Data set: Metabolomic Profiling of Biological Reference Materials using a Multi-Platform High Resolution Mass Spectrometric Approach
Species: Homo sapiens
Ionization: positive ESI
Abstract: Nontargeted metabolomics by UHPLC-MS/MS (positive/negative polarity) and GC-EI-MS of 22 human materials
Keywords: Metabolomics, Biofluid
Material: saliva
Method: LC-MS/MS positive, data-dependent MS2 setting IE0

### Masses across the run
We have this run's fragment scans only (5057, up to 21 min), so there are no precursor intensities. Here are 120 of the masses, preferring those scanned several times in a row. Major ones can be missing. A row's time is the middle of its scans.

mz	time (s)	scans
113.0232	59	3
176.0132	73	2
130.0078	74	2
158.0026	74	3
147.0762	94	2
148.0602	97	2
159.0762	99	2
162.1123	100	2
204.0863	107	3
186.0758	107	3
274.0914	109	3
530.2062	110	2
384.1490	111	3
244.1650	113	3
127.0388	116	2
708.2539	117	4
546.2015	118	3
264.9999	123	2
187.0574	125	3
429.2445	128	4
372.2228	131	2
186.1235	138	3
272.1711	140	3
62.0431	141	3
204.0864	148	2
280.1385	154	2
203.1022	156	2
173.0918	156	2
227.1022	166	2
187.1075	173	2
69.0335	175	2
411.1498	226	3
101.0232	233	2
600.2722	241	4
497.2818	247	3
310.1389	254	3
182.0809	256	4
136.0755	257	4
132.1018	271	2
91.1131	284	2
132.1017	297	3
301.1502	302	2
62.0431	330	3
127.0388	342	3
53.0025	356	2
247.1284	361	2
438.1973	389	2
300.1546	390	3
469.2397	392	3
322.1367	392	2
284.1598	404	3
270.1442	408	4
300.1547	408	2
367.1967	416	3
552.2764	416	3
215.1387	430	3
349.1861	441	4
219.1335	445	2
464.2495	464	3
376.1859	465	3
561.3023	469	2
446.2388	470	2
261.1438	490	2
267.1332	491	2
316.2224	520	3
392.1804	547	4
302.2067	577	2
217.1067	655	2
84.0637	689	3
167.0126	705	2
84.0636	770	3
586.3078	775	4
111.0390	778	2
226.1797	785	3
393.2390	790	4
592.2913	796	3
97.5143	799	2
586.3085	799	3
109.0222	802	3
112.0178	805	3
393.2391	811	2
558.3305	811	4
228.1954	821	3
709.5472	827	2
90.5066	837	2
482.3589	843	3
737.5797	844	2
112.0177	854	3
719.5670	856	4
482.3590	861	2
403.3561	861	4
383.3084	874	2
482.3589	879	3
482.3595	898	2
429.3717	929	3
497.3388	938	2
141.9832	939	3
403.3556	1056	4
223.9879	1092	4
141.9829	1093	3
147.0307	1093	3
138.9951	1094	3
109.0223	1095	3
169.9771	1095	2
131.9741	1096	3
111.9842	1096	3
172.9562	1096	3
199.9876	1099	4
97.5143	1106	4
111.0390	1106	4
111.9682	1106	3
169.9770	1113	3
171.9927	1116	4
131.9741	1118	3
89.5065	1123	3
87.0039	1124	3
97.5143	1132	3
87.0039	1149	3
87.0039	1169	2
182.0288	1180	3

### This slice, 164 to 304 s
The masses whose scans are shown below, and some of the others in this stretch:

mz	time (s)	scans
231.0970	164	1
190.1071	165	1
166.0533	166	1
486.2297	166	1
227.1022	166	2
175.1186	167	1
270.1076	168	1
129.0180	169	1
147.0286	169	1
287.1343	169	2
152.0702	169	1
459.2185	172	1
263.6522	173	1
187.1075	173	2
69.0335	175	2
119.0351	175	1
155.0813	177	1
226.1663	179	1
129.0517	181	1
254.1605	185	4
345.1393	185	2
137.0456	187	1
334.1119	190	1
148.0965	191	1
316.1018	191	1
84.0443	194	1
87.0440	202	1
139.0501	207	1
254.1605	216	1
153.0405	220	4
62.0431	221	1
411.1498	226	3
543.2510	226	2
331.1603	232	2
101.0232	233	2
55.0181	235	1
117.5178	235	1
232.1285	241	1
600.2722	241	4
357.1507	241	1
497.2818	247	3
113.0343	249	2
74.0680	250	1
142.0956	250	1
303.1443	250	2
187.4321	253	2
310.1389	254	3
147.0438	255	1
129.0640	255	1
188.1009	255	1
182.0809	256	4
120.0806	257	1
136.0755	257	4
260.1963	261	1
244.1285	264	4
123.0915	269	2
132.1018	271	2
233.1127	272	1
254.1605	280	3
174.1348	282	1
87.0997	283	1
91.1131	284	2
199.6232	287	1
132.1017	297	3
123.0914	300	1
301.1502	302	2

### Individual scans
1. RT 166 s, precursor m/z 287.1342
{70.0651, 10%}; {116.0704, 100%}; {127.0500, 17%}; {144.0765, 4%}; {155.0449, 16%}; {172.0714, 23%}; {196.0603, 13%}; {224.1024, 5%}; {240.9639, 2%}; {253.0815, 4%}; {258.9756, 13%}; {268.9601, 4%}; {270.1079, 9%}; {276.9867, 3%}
Tentatively Gly-Asn-Pro, NCC(=O)NC(CC(N)=O)C(=O)N1CCCC1C(=O)O or a related isomer (C11H18N4O5, [M+H]+).
Peaks:
- m/z 270.1079 C11H16N3O5+ (loss of NH3)
- m/z 224.1024 C10H14N3O3+ (loss of CH5NO2)
- m/z 196.0603 C9H10NO4+ (loss of C2H9N3O)
- m/z 172.0714 C6H10N3O3+
- m/z 155.0449 C6H7N2O3+
- m/z 127.0500 C5H7N2O2+
- m/z 116.0704 C5H10NO2+
- m/z 70.0651 C4H8N+

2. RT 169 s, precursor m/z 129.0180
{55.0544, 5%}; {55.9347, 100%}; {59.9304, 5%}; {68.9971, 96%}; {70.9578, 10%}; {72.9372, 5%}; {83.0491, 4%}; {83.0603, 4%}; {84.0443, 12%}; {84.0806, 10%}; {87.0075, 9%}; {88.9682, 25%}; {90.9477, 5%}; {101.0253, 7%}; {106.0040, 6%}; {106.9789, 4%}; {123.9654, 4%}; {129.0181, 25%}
Reads as inorganic or metal-containing ion.

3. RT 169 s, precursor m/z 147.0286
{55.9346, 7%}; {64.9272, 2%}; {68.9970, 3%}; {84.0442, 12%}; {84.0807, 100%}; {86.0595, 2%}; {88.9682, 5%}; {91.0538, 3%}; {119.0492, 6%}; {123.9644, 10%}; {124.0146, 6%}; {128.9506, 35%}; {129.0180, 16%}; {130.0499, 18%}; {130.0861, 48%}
Mass differences fit H2O to 129.0180. Fragments with one fitting formula: 129.0180 C5H5O4+, 84.0442 C4H6NO+.

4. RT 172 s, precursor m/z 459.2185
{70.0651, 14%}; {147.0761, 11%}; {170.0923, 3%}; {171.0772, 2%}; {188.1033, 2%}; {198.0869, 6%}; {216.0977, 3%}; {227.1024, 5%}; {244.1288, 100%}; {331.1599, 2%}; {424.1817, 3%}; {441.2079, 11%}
Likely formula C18H30N6O8 ([M+H]+, ion C18H31N6O8+). Likely class: Polypeptides.
Candidates for C18H30N6O8 [M+H]+, with the chance of each:
- NC(=O)CCC(N)C(=O)NC(CO)C(=O)N1CCCC1C(=O)NC(CCC(N)=O)C(=O)O (in silico): 14%
- other: 86%
Peaks:
- m/z 441.2079 C18H29N6O7+ (loss of H2O)
- m/z 244.1288 C10H18N3O4+
- m/z 227.1024 C10H15N2O4+
- m/z 198.0869 C8H12N3O3+
- m/z 147.0761 C5H11N2O3+
- m/z 70.0651 C4H8N+

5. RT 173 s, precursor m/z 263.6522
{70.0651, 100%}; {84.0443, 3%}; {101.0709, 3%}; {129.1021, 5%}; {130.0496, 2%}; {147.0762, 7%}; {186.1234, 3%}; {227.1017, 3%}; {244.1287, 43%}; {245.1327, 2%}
Unknown.

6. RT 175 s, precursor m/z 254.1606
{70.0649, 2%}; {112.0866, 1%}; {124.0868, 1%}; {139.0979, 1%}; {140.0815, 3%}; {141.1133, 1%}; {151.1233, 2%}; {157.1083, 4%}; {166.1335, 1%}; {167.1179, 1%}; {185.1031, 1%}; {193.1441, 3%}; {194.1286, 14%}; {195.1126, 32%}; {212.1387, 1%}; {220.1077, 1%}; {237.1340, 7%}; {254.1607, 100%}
Ion formula C11H20N5O2+; adduct and structure open. Likely class: Carboxylic acids and derivatives.
Peaks:
- m/z 254.1607 C11H20N5O2+ precursor
- m/z 237.1340 C11H17N4O2+ (loss of NH3)
- m/z 212.1387 C10H18N3O2+ (loss of CH2N2)
- m/z 195.1126 C10H15N2O2+ (loss of CH5N3)
- m/z 194.1286 C10H16N3O+ (loss of CH4N2O)
- m/z 193.1441 C10H17N4+ (loss of CH3NO2)
- m/z 157.1083 C6H13N4O+ (loss of C5H7NO)
- m/z 151.1233 C9H15N2+
- m/z 140.0815 C6H10N3O+
- m/z 70.0649 C4H8N+

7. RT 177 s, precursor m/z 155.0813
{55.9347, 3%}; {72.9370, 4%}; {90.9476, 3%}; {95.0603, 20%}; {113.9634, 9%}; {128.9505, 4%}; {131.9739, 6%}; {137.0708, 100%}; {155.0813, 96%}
Likely formula C7H10N2O2 ([M+H]+, ion C7H11N2O2+).
Peaks:
- m/z 155.0813 C7H11N2O2+ precursor
- m/z 137.0708 C7H9N2O+ (loss of H2O)
- m/z 95.0603 C5H7N2+ (loss of C2H4O2)

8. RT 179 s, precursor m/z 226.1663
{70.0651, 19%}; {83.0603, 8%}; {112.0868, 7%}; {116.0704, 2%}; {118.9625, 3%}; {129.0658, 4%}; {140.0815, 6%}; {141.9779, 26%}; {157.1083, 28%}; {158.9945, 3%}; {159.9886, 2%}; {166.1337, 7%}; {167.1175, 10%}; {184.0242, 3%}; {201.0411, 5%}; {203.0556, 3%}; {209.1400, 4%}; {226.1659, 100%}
Tentative composition C10H20N5O+.
Candidates for C10H19N5O [M+H]+, with the chance of each:
- NC(N)=NCCCC(N)C(=O)N1C=CCC1 (in silico): 16%
- other: 84%
Peaks:
- m/z 226.1659 C10H20N5O+ precursor
- m/z 209.1400 C10H17N4O+ (loss of NH3)
- m/z 167.1175 C9H15N2O+ (loss of CH5N3)
- m/z 166.1337 C9H16N3+ (loss of CH4N2O)
- m/z 157.1083 C6H13N4O+ (loss of C4H7N)
- m/z 140.0815 C6H10N3O+ (loss of C4H10N2)
- m/z 112.0868 C5H10N3+
- m/z 83.0603 C4H7N2+
- m/z 70.0651 C4H8N+

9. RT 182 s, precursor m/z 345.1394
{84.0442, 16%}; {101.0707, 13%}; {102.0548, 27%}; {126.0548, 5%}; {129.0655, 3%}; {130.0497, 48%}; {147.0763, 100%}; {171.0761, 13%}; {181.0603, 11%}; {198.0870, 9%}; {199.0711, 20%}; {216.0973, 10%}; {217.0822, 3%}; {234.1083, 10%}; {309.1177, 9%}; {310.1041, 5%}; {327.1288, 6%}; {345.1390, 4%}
Likely formula C13H20N4O7 ([M+H]+, ion C13H21N4O7+). Likely class: Polypeptides.
Candidates, with the chance of each:
- Glu-Ser-Gln, NC(=O)CCC(NC(=O)C(CO)NC(=O)C(N)CCC(=O)O)C(=O)O as [M+H-H2O]+: 17%
- NC(=O)CCC(NC(=O)C(CO)NC(=O)C1CCC(=O)N1)C(=O)O as [M+H]+ (in silico): 12%
- other: 71%
Peaks:
- m/z 345.1390 C13H21N4O7+ precursor
- m/z 327.1288 C13H19N4O6+ (loss of H2O)
- m/z 310.1041 C13H16N3O6+ (loss of H2O + NH3)
- m/z 234.1083 C8H16N3O5+
- m/z 216.0973 C8H14N3O4+
- m/z 199.0711 C8H11N2O4+
- m/z 198.0870 C8H12N3O3+
- m/z 181.0603 C8H9N2O3+
- m/z 171.0761 C7H11N2O3+
- m/z 147.0763 C5H11N2O3+
- m/z 130.0497 C5H8NO3+
- m/z 126.0548 C6H8NO2+
- m/z 102.0548 C4H8NO2+
- m/z 101.0707 C4H9N2O+
- m/z 84.0442 C4H6NO+

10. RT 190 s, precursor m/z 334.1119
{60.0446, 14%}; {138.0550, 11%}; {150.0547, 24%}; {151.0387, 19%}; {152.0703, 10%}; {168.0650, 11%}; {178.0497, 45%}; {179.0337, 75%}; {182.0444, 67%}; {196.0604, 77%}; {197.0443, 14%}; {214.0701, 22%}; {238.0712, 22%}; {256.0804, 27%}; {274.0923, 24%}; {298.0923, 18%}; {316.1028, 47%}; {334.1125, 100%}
Ion formula C13H20NO9+; adduct and structure open.
Peaks:
- m/z 334.1125 C13H20NO9+ precursor
- m/z 316.1028 C13H18NO8+ (loss of H2O)
- m/z 298.0923 C13H16NO7+ (loss of 2 H2O)
- m/z 274.0923 C11H16NO7+ (loss of C2H4O2)
- m/z 256.0804 C11H14NO6+ (loss of C2H6O3)
- m/z 238.0712 C11H12NO5+
- m/z 214.0701 C9H12NO5+
- m/z 197.0443 C9H9O5+
- m/z 196.0604 C9H10NO4+
- m/z 182.0444 C8H8NO4+
- m/z 179.0337 C9H7O4+
- m/z 178.0497 C9H8NO3+
- m/z 168.0650 C8H10NO3+
- m/z 152.0703 C8H10NO2+
- m/z 151.0387 C8H7O3+
- m/z 150.0547 C8H8NO2+
- m/z 138.0550 C7H8NO2+
- m/z 60.0446 C2H6NO+

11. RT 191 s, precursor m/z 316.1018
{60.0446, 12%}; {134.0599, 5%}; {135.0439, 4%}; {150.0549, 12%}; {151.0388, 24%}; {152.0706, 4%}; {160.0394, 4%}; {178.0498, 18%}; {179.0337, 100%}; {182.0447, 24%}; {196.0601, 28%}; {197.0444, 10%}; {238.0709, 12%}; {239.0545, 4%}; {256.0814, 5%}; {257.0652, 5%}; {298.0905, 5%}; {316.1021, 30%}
Ion formula C13H18NO8+; adduct and structure open.
Peaks:
- m/z 316.1021 C13H18NO8+ precursor
- m/z 257.0652 C11H13O7+ (loss of C2H5NO)
- m/z 256.0814 C11H14NO6+ (loss of C2H4O2)
- m/z 239.0545 C11H11O6+ (loss of C2H7NO2)
- m/z 238.0709 C11H12NO5+ (loss of C2H6O3)
- m/z 197.0444 C9H9O5+
- m/z 196.0601 C9H10NO4+
- m/z 182.0447 C8H8NO4+
- m/z 179.0337 C9H7O4+
- m/z 178.0498 C9H8NO3+
- m/z 151.0388 C8H7O3+
- m/z 150.0549 C8H8NO2+
- m/z 135.0439 C8H7O2+
- m/z 134.0599 C8H8NO+
- m/z 60.0446 C2H6NO+

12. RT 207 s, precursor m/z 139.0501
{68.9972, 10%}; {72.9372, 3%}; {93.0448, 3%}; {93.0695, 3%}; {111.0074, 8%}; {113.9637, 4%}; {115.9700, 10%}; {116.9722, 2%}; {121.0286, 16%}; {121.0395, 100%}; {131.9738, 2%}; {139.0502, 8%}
Likely formula C6H6N2O2 ([M+H]+, ion C6H7N2O2+).
Candidates for C6H6N2O2 [M+H]+, with the chance of each:
- 2-aminonicotinic acid, Nc1ncccc1C(=O)O: 27%
- Urocanic acid, O=C(O)C=Cc1cnc[nH]1: 11%
- 2-methanimidoyl-1H-pyrrole-3-carboxylic acid, N=Cc1[nH]ccc1C(=O)O: 4%
- 1H-diazepine-5-carboxylic acid, O=C(O)C1=CC=NNC=C1: 3%
- other: 55%
Peaks:
- m/z 139.0502 C6H7N2O2+ precursor
- m/z 121.0395 C6H5N2O+ (loss of H2O)
- m/z 68.9972 C3HO2+ (loss of C3H6N2)

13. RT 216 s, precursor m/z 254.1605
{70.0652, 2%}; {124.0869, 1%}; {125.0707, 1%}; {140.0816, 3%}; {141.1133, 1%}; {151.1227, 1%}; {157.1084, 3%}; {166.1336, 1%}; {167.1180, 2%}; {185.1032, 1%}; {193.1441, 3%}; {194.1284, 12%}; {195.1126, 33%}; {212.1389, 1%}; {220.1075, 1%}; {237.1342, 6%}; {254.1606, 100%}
Ion formula C11H20N5O2+; adduct and structure open. Likely class: Carboxylic acids and derivatives.
Peaks:
- m/z 254.1606 C11H20N5O2+ precursor
- m/z 237.1342 C11H17N4O2+ (loss of NH3)
- m/z 195.1126 C10H15N2O2+ (loss of CH5N3)
- m/z 194.1284 C10H16N3O+ (loss of CH4N2O)
- m/z 193.1441 C10H17N4+ (loss of CH3NO2)
- m/z 167.1180 C9H15N2O+ (loss of C2H5N3O)
- m/z 157.1084 C6H13N4O+ (loss of C5H7NO)
- m/z 151.1227 C9H15N2+
- m/z 140.0816 C6H10N3O+
- m/z 70.0652 C4H8N+

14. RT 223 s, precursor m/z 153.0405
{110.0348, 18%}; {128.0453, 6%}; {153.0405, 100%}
Likely formula C5H4N4O2 ([M+H]+, ion C5H5N4O2+).
Peaks:
- m/z 153.0405 C5H5N4O2+ precursor
- m/z 110.0348 C4H4N3O+ (loss of HNCO)

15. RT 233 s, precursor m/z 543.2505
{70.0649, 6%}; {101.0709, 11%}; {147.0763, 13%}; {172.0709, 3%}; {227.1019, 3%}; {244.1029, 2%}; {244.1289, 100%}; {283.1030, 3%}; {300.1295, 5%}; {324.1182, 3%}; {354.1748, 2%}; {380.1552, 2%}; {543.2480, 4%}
Formula candidates: C21H35N8O9+, score 0.59; C20H38F2N6O7P+, score 0.28; C20H39N4O13+, score 0.13. Top candidate: [M+H]+ of C21H34N8O9. Assuming C21H35N8O9+: fragment formulas: 244.1289 C10H18N3O4+, 147.0763 C5H11N2O3+, 101.0709 C4H9N2O+, 70.0649 C4H8N+.

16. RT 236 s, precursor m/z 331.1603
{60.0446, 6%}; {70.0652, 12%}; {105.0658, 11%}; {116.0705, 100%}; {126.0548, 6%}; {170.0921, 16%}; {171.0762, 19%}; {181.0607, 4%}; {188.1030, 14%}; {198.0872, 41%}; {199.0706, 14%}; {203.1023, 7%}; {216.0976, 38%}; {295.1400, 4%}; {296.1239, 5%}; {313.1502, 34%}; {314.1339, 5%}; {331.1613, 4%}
Likely formula C13H22N4O6 ([M+H]+, ion C13H23N4O6+). Likely class: Carboxylic acids and derivatives.
Candidates for C13H22N4O6 [M+H]+, with the chance of each:
- Ser-Gln-Pro, NC(=O)CCC(NC(=O)C(N)CO)C(=O)N1CCCC1C(=O)O: 46%
- other: 54%
Peaks:
- m/z 331.1613 C13H23N4O6+ precursor
- m/z 314.1339 C13H20N3O6+ (loss of NH3)
- m/z 313.1502 C13H21N4O5+ (loss of H2O)
- m/z 296.1239 C13H18N3O5+ (loss of H2O + NH3)
- m/z 295.1400 C13H19N4O4+ (loss of 2 H2O)
- m/z 216.0976 C8H14N3O4+
- m/z 203.1023 C8H15N2O4+
- m/z 199.0706 C8H11N2O4+
- m/z 198.0872 C8H12N3O3+
- m/z 188.1030 C7H14N3O3+
- m/z 181.0607 C8H9N2O3+
- m/z 171.0762 C7H11N2O3+
- m/z 170.0921 C7H12N3O2+
- m/z 126.0548 C6H8NO2+
- m/z 116.0705 C5H10NO2+
- m/z 105.0658 C3H9N2O2+
- m/z 70.0652 C4H8N+
- m/z 60.0446 C2H6NO+

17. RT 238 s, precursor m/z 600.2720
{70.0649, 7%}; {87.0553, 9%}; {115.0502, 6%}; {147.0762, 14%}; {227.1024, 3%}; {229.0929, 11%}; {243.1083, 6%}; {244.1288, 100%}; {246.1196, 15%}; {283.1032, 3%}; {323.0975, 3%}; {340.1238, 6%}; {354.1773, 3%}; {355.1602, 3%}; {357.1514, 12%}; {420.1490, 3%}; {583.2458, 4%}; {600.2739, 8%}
Likely formula C23H37N9O10 ([M+H]+, ion C23H38N9O10+). Likely class: Polypeptides.
Peaks:
- m/z 600.2739 C23H38N9O10+ precursor
- m/z 357.1514 C13H21N6O6+
- m/z 246.1196 C8H16N5O4+
- m/z 244.1288 C10H18N3O4+
- m/z 243.1083 C9H15N4O4+
- m/z 229.0929 C8H13N4O4+
- m/z 147.0762 C5H11N2O3+
- m/z 115.0502 C4H7N2O2+
- m/z 87.0553 C3H7N2O+
- m/z 70.0649 C4H8N+

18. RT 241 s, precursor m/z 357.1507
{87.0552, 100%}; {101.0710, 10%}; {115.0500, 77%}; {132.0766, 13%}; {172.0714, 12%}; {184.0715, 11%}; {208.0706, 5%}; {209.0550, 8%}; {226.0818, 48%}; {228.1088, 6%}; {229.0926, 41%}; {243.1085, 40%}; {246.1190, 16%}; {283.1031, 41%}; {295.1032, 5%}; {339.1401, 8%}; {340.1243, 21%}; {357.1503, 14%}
Mass differences fit NH3 to 340.1243. Formula candidates: C13H21N6O6+, score 0.64. Top candidate: [M+H]+ of C13H20N6O6. Assuming C13H21N6O6+: assigned ions: 340.1243 C13H18N5O6+, 339.1401 C13H19N6O5+, 295.1032 C12H15N4O5+, 283.1031 C11H15N4O5+, 246.1190 C8H16N5O4+, 243.1085 C9H15N4O4+, 229.0926 C8H13N4O4+, 228.1088 C8H14N5O3+, 226.0818 C9H12N3O4+, 209.0550 C9H9N2O4+, 208.0706 C9H10N3O3+, 184.0715 C7H10N3O3+, 172.0714 C6H10N3O3+, 132.0766 C4H10N3O2+, 115.0500 C4H7N2O2+, 101.0710 C4H9N2O+, 87.0552 C3H7N2O+.

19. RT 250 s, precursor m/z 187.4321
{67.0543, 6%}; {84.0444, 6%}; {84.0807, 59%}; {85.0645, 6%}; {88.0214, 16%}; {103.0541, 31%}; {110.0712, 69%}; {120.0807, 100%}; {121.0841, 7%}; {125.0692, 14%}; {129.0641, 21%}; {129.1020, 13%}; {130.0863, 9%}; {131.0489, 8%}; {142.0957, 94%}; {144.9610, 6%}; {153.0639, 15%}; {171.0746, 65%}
Unknown.

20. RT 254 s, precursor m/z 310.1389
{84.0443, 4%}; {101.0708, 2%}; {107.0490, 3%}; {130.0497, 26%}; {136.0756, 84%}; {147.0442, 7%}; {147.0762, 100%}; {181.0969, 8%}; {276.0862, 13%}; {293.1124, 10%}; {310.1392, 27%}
[M+H]+ of C14H19N3O5; probably tyrosylglutamine, NC(=O)CCC(NC(=O)C(N)Cc1ccc(O)cc1)C(=O)O or a near isomer. Likely class: Carboxylic acids and derivatives.
Peaks:
- m/z 310.1392 C14H20N3O5+ precursor
- m/z 293.1124 C14H17N2O5+ (loss of NH3)
- m/z 181.0969 C9H13N2O2+
- m/z 147.0762 C5H11N2O3+
- m/z 147.0442 C9H7O2+
- m/z 136.0756 C8H10NO+
- m/z 130.0497 C5H8NO3+
- m/z 84.0443 C4H6NO+

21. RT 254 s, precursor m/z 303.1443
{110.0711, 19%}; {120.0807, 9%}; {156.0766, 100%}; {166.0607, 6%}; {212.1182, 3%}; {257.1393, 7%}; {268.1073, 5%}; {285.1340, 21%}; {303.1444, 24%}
Tentatively Phe-his, NC(Cc1ccccc1)C(=O)NC(Cc1cnc[nH]1)C(=O)O or a related isomer (C15H18N4O3, [M+H]+). Likely class: Carboxylic acids and derivatives.
Peaks:
- m/z 303.1444 C15H19N4O3+ precursor
- m/z 285.1340 C15H17N4O2+ (loss of H2O)
- m/z 268.1073 C15H14N3O2+ (loss of H2O + NH3)
- m/z 257.1393 C14H17N4O+ (loss of CH2O2)
- m/z 166.0607 C7H8N3O2+
- m/z 156.0766 C6H10N3O2+
- m/z 120.0807 C8H10N+
- m/z 110.0711 C5H8N3+

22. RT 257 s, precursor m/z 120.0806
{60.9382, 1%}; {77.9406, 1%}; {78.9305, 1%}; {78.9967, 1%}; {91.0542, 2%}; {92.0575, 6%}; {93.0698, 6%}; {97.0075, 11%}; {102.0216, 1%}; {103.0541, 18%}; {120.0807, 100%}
Tentative composition C8H10N+. A better scan would help confirm this.
Peaks:
- m/z 120.0807 C8H10N+ precursor
- m/z 103.0541 C8H7+ (loss of NH3)
- m/z 93.0698 C7H9+ (loss of HCN)
- m/z 91.0542 C7H7+ (loss of CH3N)

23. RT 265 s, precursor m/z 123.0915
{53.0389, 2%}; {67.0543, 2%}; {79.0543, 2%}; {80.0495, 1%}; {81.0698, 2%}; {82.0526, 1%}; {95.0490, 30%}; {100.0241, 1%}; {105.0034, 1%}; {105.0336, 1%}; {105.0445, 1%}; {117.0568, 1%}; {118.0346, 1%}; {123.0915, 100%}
Likely formula C7H10N2 ([M+H]+, ion C7H11N2+).

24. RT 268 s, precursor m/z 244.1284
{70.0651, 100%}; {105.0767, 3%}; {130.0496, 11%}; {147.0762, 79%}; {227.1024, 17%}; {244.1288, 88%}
Tentatively Pro-Gln, NC(=O)CCC(NC(=O)C1CCCN1)C(=O)O or a related isomer (C10H17N3O4, [M+H]+). Likely class: Carboxylic acids and derivatives.
Peaks:
- m/z 244.1288 C10H18N3O4+ precursor
- m/z 227.1024 C10H15N2O4+ (loss of NH3)
- m/z 147.0762 C5H11N2O3+ (loss of C5H7NO)
- m/z 130.0496 C5H8NO3+
- m/z 70.0651 C4H8N+

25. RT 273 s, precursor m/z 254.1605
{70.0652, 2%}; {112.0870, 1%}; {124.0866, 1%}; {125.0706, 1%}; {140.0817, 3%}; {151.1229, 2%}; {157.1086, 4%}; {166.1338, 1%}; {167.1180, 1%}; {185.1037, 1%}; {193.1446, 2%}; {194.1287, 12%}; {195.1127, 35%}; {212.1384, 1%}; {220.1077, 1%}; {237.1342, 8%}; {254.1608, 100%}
Tentatively Verpacamide A, NC(N)=NCCCC1NC(=O)C2CCCN2C1=O or a related isomer (C11H19N5O2, [M+H]+). Likely class: Carboxylic acids and derivatives.
Peaks:
- m/z 254.1608 C11H20N5O2+ precursor
- m/z 237.1342 C11H17N4O2+ (loss of NH3)
- m/z 195.1127 C10H15N2O2+ (loss of CH5N3)
- m/z 194.1287 C10H16N3O+ (loss of CH4N2O)
- m/z 193.1446 C10H17N4+ (loss of CH3NO2)
- m/z 157.1086 C6H13N4O+ (loss of C5H7NO)
- m/z 151.1229 C9H15N2+
- m/z 140.0817 C6H10N3O+
- m/z 70.0652 C4H8N+

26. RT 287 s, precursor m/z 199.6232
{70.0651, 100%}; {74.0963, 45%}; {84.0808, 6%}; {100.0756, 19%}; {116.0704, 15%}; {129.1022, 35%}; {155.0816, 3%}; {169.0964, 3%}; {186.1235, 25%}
No annotation.

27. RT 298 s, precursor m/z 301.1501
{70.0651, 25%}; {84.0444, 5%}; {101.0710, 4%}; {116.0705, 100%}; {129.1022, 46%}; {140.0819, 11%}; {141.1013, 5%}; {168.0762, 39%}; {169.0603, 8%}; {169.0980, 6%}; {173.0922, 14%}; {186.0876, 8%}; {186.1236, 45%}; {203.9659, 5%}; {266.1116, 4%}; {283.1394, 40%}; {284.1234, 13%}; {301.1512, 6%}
Tentatively Gln-Gly-Pro, NC(=O)CCC(N)C(=O)NCC(=O)N1CCCC1C(=O)O or a related isomer (C12H20N4O5, [M+H]+). Likely class: Polypeptides.
Candidates for C12H20N4O5 [M+H]+, with the chance of each:
- Gln-Gly-Pro, NC(=O)CCC(N)C(=O)NCC(=O)N1CCCC1C(=O)O: 39%
- other: 61%
Peaks:
- m/z 301.1512 C12H21N4O5+ precursor
- m/z 284.1234 C12H18N3O5+ (loss of NH3)
- m/z 283.1394 C12H19N4O4+ (loss of H2O)
- m/z 186.1236 C8H16N3O2+
- m/z 186.0876 C7H12N3O3+
- m/z 173.0922 C7H13N2O3+
- m/z 169.0603 C7H9N2O3+
- m/z 168.0762 C7H10N3O2+
- m/z 141.1013 C7H13N2O+
- m/z 140.0819 C6H10N3O+
- m/z 129.1022 C6H13N2O+
- m/z 116.0705 C5H10NO2+
- m/z 101.0710 C4H9N2O+
- m/z 84.0444 C4H6NO+
- m/z 70.0651 C4H8N+

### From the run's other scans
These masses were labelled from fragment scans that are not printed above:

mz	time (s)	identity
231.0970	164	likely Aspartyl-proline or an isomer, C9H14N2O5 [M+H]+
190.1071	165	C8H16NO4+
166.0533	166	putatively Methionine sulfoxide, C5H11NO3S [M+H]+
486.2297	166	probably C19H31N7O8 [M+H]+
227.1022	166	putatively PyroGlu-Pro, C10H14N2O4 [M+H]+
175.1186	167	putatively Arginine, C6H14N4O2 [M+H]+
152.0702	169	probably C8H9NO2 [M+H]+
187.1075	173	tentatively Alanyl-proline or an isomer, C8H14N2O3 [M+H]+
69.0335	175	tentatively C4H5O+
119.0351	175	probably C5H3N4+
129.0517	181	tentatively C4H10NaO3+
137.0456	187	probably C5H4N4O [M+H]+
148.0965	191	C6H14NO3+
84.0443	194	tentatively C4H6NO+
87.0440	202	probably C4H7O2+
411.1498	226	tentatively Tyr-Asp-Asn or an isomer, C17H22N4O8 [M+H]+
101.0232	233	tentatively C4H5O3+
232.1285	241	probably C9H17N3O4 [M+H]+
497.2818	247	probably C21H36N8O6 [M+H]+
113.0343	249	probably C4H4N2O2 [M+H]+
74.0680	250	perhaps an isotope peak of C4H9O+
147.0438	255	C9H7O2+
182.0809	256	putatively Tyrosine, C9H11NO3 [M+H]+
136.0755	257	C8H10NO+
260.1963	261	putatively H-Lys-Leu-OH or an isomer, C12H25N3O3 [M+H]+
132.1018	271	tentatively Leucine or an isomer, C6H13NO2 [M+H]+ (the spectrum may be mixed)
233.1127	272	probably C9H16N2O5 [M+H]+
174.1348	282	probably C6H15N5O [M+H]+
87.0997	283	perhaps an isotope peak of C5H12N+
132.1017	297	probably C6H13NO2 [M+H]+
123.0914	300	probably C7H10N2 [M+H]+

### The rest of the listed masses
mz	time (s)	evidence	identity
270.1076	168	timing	probably [M+H-NH3]+ of the molecule that gives 287.1343 (tentatively Gly-Asn-Pro or an isomer)
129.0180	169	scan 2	probably an inorganic or metal-containing ion
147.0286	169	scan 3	unlabelled
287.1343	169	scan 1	tentatively Gly-Asn-Pro or an isomer, C11H18N4O5 [M+H]+
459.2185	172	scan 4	probably C18H30N6O8 [M+H]+
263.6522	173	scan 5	unlabelled
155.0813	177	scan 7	probably C7H10N2O2 [M+H]+
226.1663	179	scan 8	tentatively C10H20N5O+
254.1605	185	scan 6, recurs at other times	C11H20N5O2+ (perhaps background, or a peak's tail)
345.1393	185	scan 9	probably C13H20N4O7 [M+H]+
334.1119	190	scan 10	C13H20NO9+
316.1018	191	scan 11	C13H18NO8+
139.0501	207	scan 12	probably C6H6N2O2 [M+H]+
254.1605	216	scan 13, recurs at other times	C11H20N5O2+ (perhaps background, or a peak's tail)
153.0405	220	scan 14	probably C5H4N4O2 [M+H]+
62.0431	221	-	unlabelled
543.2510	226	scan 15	unlabelled
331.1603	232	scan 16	probably C13H22N4O6 [M+H]+
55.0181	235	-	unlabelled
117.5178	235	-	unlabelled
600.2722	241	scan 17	probably C23H37N9O10 [M+H]+
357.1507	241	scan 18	unlabelled
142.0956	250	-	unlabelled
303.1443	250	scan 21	tentatively Phe-his or an isomer, C15H18N4O3 [M+H]+
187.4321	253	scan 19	unlabelled
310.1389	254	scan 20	likely tyrosylglutamine or an isomer, C14H19N3O5 [M+H]+
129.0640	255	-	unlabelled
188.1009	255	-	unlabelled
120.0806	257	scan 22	tentatively C8H10N+
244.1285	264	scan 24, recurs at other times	tentatively Pro-Gln or an isomer, C10H17N3O4 [M+H]+ (perhaps background, or a peak's tail)
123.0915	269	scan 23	probably C7H10N2 [M+H]+
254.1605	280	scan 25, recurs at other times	tentatively Verpacamide A or an isomer, C11H19N5O2 [M+H]+ (perhaps background, or a peak's tail)
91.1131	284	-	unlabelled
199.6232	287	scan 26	unlabelled
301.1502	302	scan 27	tentatively Gln-Gly-Pro or an isomer, C12H20N4O5 [M+H]+

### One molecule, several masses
- At 169 s, 2 masses probably come from one molecule, tentatively Gly-Asn-Pro or an isomer (C11H18N4O5): 287.1343 [M+H]+ and 270.1076 [M+H-NH3]+.